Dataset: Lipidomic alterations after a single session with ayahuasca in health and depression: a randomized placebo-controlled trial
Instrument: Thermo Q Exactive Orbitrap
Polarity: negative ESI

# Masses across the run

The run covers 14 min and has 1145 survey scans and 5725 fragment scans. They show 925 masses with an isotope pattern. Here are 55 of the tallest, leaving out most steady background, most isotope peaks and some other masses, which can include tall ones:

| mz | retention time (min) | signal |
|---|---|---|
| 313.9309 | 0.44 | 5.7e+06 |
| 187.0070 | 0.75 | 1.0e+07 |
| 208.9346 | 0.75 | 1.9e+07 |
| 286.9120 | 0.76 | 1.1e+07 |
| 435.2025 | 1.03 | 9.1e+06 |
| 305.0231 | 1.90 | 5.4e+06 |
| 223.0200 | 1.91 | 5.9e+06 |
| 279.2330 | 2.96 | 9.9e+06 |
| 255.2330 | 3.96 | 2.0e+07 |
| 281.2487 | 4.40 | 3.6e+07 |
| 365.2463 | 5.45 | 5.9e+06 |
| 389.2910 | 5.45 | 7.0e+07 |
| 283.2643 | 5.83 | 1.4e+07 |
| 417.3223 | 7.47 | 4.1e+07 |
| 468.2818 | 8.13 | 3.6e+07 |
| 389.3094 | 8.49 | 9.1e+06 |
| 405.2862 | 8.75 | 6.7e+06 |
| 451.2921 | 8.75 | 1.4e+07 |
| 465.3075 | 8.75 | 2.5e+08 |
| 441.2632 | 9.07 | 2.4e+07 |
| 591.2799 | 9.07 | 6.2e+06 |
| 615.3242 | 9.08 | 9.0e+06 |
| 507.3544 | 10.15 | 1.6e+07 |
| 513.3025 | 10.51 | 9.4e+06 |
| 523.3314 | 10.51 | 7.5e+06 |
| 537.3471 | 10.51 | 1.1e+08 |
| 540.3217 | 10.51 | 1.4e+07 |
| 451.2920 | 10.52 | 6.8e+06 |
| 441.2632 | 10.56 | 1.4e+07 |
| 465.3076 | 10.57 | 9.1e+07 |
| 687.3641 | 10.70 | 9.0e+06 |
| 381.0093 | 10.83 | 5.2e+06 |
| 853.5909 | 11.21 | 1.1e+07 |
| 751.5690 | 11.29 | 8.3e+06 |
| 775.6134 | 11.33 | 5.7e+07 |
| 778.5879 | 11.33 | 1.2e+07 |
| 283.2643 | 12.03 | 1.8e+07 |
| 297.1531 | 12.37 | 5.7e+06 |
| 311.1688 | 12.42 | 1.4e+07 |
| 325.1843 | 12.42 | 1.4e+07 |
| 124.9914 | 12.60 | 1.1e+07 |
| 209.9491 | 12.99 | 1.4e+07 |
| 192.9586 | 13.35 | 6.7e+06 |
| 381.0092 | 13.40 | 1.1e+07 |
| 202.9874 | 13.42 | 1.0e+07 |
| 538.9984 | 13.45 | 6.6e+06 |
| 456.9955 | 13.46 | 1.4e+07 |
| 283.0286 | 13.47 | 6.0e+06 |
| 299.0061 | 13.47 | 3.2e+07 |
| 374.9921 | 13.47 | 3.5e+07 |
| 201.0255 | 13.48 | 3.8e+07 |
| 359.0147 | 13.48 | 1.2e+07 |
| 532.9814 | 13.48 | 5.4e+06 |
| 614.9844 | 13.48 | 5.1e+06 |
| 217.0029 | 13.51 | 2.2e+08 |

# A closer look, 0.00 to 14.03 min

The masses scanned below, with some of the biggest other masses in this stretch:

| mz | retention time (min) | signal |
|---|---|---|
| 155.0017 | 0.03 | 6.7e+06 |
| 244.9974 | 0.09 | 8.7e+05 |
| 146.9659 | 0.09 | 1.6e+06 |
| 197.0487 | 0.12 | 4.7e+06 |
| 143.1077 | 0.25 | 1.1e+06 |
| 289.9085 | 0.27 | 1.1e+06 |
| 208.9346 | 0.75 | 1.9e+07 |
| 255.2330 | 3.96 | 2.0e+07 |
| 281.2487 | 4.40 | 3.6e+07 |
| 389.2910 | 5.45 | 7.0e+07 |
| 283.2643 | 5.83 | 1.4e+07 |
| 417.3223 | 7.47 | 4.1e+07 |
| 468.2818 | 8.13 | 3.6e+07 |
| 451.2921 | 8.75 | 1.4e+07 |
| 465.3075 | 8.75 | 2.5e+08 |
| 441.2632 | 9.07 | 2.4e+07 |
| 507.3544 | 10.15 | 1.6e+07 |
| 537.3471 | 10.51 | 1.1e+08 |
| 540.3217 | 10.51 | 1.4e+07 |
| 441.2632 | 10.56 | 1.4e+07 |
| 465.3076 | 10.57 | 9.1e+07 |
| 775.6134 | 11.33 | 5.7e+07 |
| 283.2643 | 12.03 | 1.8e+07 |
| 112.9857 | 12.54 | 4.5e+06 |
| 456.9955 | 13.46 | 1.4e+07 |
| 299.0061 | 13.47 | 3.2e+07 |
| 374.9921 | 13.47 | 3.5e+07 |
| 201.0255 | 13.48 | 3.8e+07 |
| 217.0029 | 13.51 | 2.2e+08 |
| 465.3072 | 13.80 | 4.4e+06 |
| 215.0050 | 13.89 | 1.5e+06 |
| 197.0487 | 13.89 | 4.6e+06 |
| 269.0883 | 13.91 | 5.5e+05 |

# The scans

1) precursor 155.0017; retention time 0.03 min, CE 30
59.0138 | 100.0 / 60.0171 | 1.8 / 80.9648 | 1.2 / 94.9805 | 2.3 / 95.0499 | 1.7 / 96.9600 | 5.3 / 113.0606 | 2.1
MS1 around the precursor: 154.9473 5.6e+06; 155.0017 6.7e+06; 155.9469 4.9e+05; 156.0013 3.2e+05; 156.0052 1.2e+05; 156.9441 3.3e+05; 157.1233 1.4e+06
Formula only (level 4): C3H8O5S, [M-H]-.

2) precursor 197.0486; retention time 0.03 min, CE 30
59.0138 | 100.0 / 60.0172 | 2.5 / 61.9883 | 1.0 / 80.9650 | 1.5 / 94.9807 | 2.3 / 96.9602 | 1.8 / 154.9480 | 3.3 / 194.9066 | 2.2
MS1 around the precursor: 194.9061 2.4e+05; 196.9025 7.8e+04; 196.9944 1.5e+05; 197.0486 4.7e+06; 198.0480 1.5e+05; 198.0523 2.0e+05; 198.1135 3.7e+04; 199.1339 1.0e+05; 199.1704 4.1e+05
Formula C6H14O5S ([M-H]-), rings plus double bonds: 0. No structure assigned.

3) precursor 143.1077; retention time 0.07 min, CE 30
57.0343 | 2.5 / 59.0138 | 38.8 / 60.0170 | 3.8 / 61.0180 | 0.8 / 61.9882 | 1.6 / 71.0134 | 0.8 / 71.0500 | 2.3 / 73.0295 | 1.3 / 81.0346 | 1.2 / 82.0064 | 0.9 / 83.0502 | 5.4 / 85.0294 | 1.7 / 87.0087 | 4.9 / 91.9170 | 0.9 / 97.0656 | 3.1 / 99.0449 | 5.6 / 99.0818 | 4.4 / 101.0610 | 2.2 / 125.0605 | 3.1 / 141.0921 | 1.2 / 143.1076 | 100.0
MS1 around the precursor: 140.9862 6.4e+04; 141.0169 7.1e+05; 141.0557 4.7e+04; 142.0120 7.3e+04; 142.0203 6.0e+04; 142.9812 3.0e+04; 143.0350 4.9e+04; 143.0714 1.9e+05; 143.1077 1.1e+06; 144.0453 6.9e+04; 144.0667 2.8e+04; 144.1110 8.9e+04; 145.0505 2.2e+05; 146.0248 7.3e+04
C8H15O2-; most likely C8H16O2 as [M-H]-. No structure assigned.
Ranked candidates for C8H16O2 [M-H]-: octanoate, CCCCCCCC(=O)O: 0.20; Valproic acid, CCCC(CCC)C(=O)O: 0.13; 2-Ethylhexanoic acid, CCCCC(CC)C(=O)O: 0.07; 6-Methylheptanoic acid, CC(C)CCCCC(=O)O: 0.03; none of these: 0.57

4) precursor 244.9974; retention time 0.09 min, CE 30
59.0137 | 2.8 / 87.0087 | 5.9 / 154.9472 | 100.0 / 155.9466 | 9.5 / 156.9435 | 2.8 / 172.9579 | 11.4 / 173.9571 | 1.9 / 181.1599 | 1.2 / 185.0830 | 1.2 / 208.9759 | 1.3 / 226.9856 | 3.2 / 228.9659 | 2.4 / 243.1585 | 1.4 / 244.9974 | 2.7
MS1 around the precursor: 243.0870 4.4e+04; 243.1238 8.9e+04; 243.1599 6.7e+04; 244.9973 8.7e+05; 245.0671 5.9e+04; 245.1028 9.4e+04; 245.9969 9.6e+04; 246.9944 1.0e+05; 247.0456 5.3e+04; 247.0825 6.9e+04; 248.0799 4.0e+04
Likely inorganic or metal-containing ion.

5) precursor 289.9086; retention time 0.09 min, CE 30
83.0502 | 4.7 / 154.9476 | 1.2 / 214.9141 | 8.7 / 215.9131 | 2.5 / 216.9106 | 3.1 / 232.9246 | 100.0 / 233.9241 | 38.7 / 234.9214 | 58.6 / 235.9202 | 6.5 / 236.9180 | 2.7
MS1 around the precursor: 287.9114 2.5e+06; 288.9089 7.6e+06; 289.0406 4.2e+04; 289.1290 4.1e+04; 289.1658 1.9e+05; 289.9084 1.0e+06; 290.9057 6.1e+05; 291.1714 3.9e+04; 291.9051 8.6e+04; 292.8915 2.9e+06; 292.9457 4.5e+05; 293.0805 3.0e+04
Likely inorganic or metal-containing ion.

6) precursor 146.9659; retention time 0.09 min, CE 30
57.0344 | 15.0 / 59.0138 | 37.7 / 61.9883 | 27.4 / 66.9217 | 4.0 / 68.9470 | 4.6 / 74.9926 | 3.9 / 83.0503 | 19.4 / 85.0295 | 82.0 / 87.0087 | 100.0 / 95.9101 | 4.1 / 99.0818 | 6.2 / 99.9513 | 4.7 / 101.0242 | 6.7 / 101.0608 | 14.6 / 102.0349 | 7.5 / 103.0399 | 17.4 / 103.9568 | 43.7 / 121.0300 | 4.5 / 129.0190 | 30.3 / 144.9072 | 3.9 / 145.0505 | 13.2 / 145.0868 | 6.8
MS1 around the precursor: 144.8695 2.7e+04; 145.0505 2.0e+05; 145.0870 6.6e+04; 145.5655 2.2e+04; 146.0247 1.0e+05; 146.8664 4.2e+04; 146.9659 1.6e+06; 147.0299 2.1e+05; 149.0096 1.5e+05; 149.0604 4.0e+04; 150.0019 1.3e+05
Not annotated.

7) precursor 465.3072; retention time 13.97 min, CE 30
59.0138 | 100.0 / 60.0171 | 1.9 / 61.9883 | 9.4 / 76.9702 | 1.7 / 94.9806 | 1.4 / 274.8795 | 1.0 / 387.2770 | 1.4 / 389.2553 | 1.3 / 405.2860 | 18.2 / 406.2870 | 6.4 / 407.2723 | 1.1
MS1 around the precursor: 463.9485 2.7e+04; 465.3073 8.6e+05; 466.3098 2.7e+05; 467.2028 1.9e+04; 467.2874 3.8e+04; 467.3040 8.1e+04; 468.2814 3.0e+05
Formula candidates: C24H41N4O5-, score 0.15. Mass differences fit C2H4O2 to 405.2860. Fragments with one fitting formula: 59.0138 C2H3O2-.

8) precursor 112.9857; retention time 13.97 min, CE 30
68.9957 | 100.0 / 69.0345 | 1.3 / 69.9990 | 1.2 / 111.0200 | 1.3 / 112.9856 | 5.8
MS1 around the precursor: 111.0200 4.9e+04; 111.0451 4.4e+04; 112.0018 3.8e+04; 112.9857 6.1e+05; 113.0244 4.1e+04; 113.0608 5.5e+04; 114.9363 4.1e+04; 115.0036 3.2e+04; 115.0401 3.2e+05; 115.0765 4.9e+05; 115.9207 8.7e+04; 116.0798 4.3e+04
[M-H]- of C2HF3O2, probably Trifluoroacetic acid, O=C(O)C(F)(F)F. A better scan would help confirm this.
Ranked candidates for C2HF3O2 [M-H]-: Trifluoroacetic acid, O=C(O)C(F)(F)F: 0.77; none of these: 0.23

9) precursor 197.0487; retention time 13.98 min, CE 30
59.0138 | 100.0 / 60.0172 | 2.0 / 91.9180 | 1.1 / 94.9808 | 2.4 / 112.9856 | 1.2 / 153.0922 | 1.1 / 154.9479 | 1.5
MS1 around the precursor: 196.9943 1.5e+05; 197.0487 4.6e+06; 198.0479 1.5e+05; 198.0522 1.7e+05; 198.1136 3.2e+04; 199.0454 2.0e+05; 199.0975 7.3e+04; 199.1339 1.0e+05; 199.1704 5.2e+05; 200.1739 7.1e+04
Formula candidates: C6H13O5S-, score 0.88; C8H10N2O2P-, score 0.12. If right, neutral C6H14O5S, [M-H]-. Fragments with one fitting formula: 59.0138 C2H3O2-.

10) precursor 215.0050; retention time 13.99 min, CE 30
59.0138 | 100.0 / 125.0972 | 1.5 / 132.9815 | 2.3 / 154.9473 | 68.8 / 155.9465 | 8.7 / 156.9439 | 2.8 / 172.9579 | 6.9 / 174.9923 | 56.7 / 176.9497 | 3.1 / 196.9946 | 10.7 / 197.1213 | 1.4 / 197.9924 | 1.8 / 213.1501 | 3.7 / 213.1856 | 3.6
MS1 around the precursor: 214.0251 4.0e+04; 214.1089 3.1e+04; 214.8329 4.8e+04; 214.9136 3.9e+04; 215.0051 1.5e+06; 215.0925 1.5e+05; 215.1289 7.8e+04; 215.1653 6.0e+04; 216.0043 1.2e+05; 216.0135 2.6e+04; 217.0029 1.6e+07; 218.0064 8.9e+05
Mass differences fit H2O to 196.9946.

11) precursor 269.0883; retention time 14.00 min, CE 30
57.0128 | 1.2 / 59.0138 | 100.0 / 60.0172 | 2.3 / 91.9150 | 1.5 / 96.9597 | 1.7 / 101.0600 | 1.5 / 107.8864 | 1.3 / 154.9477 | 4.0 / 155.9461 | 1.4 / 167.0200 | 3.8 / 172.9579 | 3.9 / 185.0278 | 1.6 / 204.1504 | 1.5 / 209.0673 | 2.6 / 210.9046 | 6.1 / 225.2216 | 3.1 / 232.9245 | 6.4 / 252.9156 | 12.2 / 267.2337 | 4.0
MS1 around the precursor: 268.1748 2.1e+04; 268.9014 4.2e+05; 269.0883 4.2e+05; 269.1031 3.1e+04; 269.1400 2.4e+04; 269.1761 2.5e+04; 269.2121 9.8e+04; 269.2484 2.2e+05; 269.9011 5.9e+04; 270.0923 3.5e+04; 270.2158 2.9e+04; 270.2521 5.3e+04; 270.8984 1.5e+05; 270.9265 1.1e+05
Formula candidates: C10H21O4S2-, score 0.47; C9H17O9-, score 0.40; C10H13N4O5-, score 0.13. Fragments with one fitting formula: 59.0138 C2H3O2-. The spectrum may be mixed.

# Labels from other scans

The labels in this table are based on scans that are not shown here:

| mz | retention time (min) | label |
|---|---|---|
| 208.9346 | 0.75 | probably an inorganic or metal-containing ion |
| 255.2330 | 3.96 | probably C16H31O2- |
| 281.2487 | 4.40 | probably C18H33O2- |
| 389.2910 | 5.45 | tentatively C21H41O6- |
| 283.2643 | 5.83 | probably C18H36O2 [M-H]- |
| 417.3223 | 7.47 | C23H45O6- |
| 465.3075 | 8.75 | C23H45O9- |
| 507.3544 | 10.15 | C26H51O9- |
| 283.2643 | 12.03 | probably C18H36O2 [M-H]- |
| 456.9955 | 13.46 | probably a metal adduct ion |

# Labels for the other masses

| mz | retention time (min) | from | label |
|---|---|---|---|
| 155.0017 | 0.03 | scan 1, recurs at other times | probably C3H8O5S [M-H]- (perhaps background, or a peak's tail) |
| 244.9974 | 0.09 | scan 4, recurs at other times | probably an inorganic or metal-containing ion (perhaps background, or a peak's tail) |
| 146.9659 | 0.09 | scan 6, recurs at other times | unlabelled (perhaps background, or a peak's tail) |
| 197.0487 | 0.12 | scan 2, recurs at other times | probably C6H14O5S [M-H]- (perhaps background, or a peak's tail) |
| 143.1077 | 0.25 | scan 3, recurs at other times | probably C8H16O2 [M-H]- (perhaps background, or a peak's tail) |
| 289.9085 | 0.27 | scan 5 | probably an inorganic or metal-containing ion |
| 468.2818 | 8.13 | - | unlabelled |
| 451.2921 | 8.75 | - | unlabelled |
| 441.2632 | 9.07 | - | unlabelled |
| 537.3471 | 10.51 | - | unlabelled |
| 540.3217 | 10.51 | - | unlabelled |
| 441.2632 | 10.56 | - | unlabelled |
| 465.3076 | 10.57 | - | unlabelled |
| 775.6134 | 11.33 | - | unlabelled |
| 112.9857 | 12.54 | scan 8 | likely Trifluoroacetic acid, C2HF3O2 [M-H]-, usually a lab contaminant |
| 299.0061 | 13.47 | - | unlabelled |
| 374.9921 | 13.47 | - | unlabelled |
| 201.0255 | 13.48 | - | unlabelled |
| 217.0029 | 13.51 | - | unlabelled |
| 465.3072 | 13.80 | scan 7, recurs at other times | unlabelled (perhaps background, or a peak's tail) |
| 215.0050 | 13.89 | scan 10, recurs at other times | unlabelled (perhaps background, or a peak's tail) |
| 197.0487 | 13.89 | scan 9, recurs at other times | unlabelled (perhaps background, or a peak's tail) |
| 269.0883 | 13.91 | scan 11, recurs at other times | unlabelled (perhaps background, or a peak's tail) |